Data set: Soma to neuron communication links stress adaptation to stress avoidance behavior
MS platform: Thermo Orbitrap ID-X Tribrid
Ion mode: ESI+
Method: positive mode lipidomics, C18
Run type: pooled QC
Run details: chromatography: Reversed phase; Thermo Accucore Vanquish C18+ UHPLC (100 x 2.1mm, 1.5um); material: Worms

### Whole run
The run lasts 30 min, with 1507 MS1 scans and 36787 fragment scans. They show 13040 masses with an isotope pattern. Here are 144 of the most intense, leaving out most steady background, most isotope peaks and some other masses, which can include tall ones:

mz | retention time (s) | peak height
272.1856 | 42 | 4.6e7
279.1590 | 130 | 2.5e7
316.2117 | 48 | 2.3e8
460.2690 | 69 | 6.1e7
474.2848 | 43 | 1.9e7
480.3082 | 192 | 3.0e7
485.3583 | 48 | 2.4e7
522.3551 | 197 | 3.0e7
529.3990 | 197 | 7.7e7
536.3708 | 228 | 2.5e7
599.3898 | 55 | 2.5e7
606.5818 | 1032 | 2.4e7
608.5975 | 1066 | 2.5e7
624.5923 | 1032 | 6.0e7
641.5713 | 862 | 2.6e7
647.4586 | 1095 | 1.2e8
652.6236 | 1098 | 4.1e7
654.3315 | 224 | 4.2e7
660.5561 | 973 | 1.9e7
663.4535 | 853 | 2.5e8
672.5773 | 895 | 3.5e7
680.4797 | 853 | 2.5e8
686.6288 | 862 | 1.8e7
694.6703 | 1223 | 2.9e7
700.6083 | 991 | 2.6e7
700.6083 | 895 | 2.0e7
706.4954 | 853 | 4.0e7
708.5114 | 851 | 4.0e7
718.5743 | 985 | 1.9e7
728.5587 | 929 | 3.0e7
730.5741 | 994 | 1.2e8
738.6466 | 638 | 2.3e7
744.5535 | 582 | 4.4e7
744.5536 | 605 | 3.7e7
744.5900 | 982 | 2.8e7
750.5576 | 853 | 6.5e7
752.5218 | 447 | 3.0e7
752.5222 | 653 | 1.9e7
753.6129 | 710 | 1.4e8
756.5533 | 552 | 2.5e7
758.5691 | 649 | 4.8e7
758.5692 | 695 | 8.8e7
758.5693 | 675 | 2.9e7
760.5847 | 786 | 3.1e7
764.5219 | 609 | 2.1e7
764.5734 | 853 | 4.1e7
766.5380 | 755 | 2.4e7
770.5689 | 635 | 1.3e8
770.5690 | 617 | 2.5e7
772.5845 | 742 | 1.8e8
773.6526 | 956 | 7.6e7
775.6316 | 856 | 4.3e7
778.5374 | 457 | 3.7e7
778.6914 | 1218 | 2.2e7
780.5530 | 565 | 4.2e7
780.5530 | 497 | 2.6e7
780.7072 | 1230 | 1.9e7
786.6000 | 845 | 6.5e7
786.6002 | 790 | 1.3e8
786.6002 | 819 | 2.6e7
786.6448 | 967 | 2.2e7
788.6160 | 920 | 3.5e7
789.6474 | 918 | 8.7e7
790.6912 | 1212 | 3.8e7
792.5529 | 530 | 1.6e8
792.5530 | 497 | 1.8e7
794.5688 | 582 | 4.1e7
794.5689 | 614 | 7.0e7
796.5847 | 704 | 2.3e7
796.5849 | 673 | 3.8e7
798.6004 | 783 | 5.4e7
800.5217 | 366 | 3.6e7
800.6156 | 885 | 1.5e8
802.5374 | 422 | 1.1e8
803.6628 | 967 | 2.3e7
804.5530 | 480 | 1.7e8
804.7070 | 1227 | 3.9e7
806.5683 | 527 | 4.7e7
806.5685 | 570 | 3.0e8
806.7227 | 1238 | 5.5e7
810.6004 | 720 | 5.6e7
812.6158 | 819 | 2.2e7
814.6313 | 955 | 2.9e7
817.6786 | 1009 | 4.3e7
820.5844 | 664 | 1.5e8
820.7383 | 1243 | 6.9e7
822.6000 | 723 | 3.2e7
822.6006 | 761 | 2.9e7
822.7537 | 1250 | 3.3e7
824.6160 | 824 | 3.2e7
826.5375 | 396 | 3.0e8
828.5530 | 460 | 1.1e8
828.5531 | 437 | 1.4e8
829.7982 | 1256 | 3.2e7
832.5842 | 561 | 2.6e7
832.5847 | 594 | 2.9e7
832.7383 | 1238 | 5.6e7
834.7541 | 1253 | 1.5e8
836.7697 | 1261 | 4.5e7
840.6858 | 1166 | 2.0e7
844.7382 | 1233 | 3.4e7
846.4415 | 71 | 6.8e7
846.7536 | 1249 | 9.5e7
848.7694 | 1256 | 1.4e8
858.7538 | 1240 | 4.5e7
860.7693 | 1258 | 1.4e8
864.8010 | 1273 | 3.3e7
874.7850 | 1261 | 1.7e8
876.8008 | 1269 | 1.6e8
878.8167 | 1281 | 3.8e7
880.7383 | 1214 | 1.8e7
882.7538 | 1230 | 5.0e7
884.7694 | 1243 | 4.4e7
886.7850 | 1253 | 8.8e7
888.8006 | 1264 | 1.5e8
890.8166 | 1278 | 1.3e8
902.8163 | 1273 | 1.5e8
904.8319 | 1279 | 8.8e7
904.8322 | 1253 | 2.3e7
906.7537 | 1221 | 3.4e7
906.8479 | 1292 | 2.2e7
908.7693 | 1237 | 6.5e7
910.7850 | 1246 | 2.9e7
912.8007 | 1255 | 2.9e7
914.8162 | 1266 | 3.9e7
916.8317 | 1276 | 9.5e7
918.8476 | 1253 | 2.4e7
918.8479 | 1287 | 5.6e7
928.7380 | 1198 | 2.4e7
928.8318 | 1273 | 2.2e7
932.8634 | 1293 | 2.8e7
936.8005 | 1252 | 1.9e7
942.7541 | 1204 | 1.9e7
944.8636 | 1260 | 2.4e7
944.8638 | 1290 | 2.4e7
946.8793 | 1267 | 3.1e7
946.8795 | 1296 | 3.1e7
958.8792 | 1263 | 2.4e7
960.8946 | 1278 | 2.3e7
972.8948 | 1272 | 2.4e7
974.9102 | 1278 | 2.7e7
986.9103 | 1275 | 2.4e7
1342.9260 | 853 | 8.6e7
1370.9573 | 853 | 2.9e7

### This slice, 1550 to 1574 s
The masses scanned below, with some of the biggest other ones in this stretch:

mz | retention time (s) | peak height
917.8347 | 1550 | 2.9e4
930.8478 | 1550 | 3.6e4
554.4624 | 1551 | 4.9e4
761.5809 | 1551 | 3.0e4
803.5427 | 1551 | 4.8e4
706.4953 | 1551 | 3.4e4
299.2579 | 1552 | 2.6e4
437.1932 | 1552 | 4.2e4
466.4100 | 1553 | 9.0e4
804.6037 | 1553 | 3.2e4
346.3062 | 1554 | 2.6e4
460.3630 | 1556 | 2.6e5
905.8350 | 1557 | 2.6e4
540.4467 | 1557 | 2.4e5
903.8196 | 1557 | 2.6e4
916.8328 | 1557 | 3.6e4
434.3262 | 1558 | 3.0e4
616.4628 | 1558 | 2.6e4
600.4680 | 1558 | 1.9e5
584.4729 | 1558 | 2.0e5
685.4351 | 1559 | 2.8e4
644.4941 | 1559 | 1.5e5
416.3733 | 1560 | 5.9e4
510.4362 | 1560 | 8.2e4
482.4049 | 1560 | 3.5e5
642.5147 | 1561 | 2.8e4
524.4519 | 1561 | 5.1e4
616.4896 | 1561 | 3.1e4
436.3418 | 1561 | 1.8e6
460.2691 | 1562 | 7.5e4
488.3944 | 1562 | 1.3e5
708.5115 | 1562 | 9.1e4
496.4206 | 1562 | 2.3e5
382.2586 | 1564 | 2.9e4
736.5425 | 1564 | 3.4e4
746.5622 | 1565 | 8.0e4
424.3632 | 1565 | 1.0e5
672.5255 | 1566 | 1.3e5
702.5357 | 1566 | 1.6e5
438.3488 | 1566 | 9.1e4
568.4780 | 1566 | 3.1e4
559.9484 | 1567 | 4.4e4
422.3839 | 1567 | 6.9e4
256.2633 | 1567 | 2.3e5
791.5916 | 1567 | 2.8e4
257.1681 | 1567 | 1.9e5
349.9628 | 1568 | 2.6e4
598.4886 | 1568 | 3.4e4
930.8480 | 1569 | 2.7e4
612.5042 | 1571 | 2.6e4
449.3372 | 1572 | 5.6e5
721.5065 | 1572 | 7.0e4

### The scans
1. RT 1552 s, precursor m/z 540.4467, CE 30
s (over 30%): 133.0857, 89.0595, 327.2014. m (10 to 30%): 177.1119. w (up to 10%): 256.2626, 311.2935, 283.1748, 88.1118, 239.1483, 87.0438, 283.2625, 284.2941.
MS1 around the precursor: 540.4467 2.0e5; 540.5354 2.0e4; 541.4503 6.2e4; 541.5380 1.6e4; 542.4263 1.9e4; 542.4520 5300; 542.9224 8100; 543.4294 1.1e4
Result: Tentatively CCCCCCCCCCCCCCOCCOCCOCCOCCOCCOCCOCCO or a related isomer (C28H58O8, [M+NH4]+). Likely class: Organooxygen compounds.

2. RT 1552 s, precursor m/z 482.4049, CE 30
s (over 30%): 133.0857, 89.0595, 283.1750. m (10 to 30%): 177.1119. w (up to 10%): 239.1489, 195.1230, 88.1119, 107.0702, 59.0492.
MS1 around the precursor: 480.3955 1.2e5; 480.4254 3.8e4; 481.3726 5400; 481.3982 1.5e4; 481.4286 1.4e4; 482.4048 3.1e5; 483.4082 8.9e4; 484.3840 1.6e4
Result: Likely formula C25H52O7 ([M+NH4]+, ion C25H56NO7+). Likely class: Organooxygen compounds.
Chance of each structure for C25H52O7 [M+NH4]+:
- CCCCCCCCCCCCCOCCOCCOCCOCCOCCOCCO (0.27)
- CCCCCCCCCCCC(C)OCCOCCOCCOCCOCCOCCO (in silico) (0.08)
- not listed (0.65)

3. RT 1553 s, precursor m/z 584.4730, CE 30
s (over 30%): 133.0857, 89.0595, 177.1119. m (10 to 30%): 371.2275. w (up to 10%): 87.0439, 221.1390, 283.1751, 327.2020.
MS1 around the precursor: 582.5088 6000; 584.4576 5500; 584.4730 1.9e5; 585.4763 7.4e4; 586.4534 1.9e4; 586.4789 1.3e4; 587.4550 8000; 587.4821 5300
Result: Tentatively CCCCCCCCCCCCCCOCCOCCOCCOCCOCCOCCOCCOCCO or a related isomer (C30H62O9, [M+NH4]+). Likely class: Organooxygen compounds.

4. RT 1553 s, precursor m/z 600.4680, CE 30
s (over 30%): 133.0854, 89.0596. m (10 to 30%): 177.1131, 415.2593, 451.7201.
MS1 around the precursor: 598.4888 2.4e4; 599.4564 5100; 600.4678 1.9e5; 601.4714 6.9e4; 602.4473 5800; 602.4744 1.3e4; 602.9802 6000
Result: Assigned ions: 133.0854 C6H13O3+, 89.0596 C4H9O2+. [M+NH4]+ of C30H62O10; probably Polidocanol, CCCCCCCCCCCCOCCOCCOCCOCCOCCOCCOCCOCCOCCO or a near isomer. Likely class: Organooxygen compounds.

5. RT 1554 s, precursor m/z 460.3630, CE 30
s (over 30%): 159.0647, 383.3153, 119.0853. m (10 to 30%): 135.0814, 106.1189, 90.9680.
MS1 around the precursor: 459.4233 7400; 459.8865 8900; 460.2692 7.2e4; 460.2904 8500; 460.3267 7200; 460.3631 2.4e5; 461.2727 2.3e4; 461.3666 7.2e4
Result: Tentative composition C25H50NO6+.

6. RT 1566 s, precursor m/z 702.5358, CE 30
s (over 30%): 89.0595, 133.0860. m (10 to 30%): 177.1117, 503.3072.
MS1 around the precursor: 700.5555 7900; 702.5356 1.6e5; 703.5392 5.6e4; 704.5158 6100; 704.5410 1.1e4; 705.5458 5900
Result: Assigned ions: 133.0860 C6H13O3+, 89.0595 C4H9O2+. Tentative composition C35H76NO12+.
Chance of each structure for C35H72O12 [M+NH4]+:
- CCCCCCCCCCCCCOCCOCCOCCOCCOCCOCCOCCOCCOCCOCCOCCO (0.41)
- not listed (0.59)

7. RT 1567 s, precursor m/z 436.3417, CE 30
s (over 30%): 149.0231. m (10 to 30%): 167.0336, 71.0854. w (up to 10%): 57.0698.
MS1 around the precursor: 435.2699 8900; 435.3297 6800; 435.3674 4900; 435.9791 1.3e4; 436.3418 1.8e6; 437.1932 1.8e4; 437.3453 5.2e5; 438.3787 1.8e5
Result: Likely formula C26H42O4 ([M+NH4]+, ion C26H46NO4+). Likely class: Benzene and substituted derivatives.
Chance of each structure for C26H42O4 [M+NH4]+:
- Dinonyl phthalate, CCCCCCCCCOC(=O)c1ccccc1C(=O)OCCCCCCCCC (0.11)
- Octyl decyl phthalate, CCCCCCCCCCOC(=O)c1ccccc1C(=O)OCCCCCCCC (0.05)
- 1-O-heptyl 2-O-undecyl benzene-1,2-dicarboxylate, CCCCCCCCCCCOC(=O)c1ccccc1C(=O)OCCCCCCC (0.04)
- bis(2-ethylheptyl) benzene-1,2-dicarboxylate, CCCCCC(CC)COC(=O)c1ccccc1C(=O)OCC(CC)CCCCC (0.03)
- not listed (0.77)

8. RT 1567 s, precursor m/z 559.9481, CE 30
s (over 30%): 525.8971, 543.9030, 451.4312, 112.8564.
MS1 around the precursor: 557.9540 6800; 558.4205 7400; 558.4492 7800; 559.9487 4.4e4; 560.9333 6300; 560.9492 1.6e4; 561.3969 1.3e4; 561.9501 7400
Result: Reads as inorganic or metal-containing ion.

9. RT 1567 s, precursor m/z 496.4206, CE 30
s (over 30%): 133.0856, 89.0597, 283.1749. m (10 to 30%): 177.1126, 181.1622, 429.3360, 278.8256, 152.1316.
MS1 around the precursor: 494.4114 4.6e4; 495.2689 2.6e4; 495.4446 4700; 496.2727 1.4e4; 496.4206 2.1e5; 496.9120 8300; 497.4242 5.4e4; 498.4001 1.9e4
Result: Likely formula C26H54O7 ([M+NH4]+, ion C26H58NO7+).

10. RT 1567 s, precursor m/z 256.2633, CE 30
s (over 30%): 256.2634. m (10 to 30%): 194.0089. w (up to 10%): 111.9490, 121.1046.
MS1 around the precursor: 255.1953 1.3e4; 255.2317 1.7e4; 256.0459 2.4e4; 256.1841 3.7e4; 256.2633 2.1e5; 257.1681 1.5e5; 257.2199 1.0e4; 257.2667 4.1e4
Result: Tentative composition C16H34NO+. Possibly formed in the source.

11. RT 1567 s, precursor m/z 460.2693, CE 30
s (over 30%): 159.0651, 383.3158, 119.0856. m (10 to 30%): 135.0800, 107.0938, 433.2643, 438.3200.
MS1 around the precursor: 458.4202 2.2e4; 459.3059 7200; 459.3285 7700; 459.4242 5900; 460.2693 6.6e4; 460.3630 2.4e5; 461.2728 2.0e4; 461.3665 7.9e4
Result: By mass alone: 159.0651 C7H11O4+, 135.0800 C9H11O+, 119.0856 C9H11+. The spectrum may be mixed.

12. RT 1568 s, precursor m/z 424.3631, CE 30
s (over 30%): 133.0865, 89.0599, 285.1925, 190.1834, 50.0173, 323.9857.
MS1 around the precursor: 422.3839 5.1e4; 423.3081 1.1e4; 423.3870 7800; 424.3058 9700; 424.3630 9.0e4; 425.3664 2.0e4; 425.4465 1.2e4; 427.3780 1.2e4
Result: Tentatively Laureth-5, CCCCCCCCCCCCOCCOCCOCCOCCOCCO or a related isomer (C22H46O6, [M+NH4]+). Much of the strong signal is not assigned to this ion.

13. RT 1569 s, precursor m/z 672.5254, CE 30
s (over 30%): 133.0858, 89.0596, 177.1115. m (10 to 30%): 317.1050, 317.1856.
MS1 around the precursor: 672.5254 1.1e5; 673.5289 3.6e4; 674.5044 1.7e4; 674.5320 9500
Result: Likely formula C34H70O11 ([M+NH4]+, ion C34H74NO11+).
Chance of each structure for C34H70O11 [M+NH4]+:
- CCCCCCCCCCCCCCOCCOCCOCCOCCOCCOCCOCCOCCOCCOCCO (0.18)
- CCCCCCCOCCOCCOCCOCCOCCOCCOCCOCCOCCOCCOCCCCCCC (0.03)
- not listed (0.79)

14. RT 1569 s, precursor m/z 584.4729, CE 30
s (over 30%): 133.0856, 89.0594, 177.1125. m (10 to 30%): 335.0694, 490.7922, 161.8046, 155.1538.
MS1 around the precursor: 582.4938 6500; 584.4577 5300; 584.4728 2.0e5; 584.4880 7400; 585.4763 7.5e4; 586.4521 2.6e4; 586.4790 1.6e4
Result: Assigned product ions: 177.1125 C8H17O4+, 133.0856 C6H13O3+, 89.0594 C4H9O2+. Tentatively CCCCCCCCCCCCCCOCCOCCOCCOCCOCCOCCOCCOCCO or a related isomer (C30H62O9, [M+NH4]+). Likely class: Organooxygen compounds.

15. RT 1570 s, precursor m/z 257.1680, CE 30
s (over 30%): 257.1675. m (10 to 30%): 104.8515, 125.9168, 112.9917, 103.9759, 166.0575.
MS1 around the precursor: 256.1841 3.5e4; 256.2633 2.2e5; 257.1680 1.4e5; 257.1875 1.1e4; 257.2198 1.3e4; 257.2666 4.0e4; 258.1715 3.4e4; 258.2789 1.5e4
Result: Tentative composition C13H25N2OS+. This scan alone may not settle the call.

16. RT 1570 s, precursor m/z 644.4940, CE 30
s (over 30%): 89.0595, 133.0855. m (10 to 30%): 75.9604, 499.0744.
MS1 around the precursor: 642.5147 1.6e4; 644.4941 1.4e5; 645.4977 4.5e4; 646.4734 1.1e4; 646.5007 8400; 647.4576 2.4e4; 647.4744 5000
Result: Tentatively CCCCCCCCCCCCOCCOCCOCCOCCOCCOCCOCCOCCOCCOCCO or a related isomer (C32H66O11, [M+NH4]+). Likely class: Organooxygen compounds.

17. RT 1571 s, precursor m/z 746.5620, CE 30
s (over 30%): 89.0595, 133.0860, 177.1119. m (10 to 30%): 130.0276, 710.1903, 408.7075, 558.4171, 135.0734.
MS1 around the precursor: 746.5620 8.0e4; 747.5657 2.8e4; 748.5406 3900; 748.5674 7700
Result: Peaks explained: 177.1119 C8H17O4+, 133.0860 C6H13O3+, 89.0595 C4H9O2+. Tentative composition C37H80NO13+. Likely class: Organooxygen compounds.

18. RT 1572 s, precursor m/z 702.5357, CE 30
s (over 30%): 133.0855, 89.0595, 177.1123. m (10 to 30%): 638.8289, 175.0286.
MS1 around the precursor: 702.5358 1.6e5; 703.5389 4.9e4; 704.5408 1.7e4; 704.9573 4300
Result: Likely formula C35H72O12 ([M+NH4]+, ion C35H76NO12+). Likely class: Organooxygen compounds.
Chance of each structure for C35H72O12 [M+NH4]+:
- CCCCCCCCCCCCCOCCOCCOCCOCCOCCOCCOCCOCCOCCOCCOCCO (0.49)
- CC(C)CCCCCCCCCCOCCOCCOCCOCCOCCOCCOCCOCCOCCOCCOCCO (0.03)
- not listed (0.48)

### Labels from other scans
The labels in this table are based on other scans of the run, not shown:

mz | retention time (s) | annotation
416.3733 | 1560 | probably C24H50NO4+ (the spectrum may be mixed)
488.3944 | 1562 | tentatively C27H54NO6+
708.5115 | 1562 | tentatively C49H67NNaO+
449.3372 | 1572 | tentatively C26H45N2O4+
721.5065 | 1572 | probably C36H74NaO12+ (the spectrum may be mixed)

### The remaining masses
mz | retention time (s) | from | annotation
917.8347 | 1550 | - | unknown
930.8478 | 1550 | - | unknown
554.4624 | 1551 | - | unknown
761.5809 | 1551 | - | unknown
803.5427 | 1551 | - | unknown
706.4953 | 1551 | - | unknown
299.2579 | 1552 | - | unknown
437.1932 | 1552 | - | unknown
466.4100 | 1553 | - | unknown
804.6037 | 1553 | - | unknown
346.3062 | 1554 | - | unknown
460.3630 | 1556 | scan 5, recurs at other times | tentatively C25H50NO6+ (perhaps background, or a peak's tail)
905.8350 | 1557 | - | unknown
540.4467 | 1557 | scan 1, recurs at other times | tentatively CCCCCCCCCCCCCCOCCOCCOCCOCCOCCOCCOCCO or an isomer, C28H58O8 [M+NH4]+, usually a lab contaminant (perhaps background, or a peak's tail)
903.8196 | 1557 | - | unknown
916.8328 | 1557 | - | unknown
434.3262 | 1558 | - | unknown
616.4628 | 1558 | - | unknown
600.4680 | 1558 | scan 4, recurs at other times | likely Polidocanol or an isomer, C30H62O10 [M+NH4]+, usually a lab contaminant (perhaps background, or a peak's tail)
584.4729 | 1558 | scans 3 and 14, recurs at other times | tentatively CCCCCCCCCCCCCCOCCOCCOCCOCCOCCOCCOCCOCCO or an isomer, C30H62O9 [M+NH4]+, usually a lab contaminant (perhaps background, or a peak's tail)
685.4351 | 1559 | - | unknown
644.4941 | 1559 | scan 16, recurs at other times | tentatively CCCCCCCCCCCCOCCOCCOCCOCCOCCOCCOCCOCCOCCOCCO or an isomer, C32H66O11 [M+NH4]+, usually a lab contaminant (perhaps background, or a peak's tail)
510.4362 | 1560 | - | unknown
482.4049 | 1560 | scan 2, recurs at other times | probably C25H52O7 [M+NH4]+ (perhaps background, or a peak's tail)
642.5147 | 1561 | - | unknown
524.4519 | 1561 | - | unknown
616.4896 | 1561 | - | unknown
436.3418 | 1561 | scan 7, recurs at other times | probably C26H42O4 [M+NH4]+ (perhaps background, or a peak's tail)
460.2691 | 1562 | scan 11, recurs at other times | unknown (perhaps background, or a peak's tail)
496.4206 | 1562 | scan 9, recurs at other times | probably C26H54O7 [M+NH4]+ (perhaps background, or a peak's tail)
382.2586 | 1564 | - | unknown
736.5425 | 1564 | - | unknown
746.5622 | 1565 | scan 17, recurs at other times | tentatively C37H80NO13+ (perhaps background, or a peak's tail)
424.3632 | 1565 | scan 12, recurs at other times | tentatively Laureth-5 or an isomer, C22H46O6 [M+NH4]+ (the spectrum may be mixed), usually a lab contaminant (perhaps background, or a peak's tail)
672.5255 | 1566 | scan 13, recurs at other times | probably C34H70O11 [M+NH4]+ (perhaps background, or a peak's tail)
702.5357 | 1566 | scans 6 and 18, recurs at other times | probably C35H72O12 [M+NH4]+ (perhaps background, or a peak's tail)
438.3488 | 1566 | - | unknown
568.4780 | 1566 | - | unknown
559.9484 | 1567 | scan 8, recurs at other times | probably an inorganic or metal-containing ion (perhaps background, or a peak's tail)
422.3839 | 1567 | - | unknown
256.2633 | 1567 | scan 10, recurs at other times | tentatively C16H34NO+ (perhaps background, or a peak's tail)
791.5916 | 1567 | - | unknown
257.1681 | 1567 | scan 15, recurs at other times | tentatively C13H25N2OS+ (perhaps background, or a peak's tail)
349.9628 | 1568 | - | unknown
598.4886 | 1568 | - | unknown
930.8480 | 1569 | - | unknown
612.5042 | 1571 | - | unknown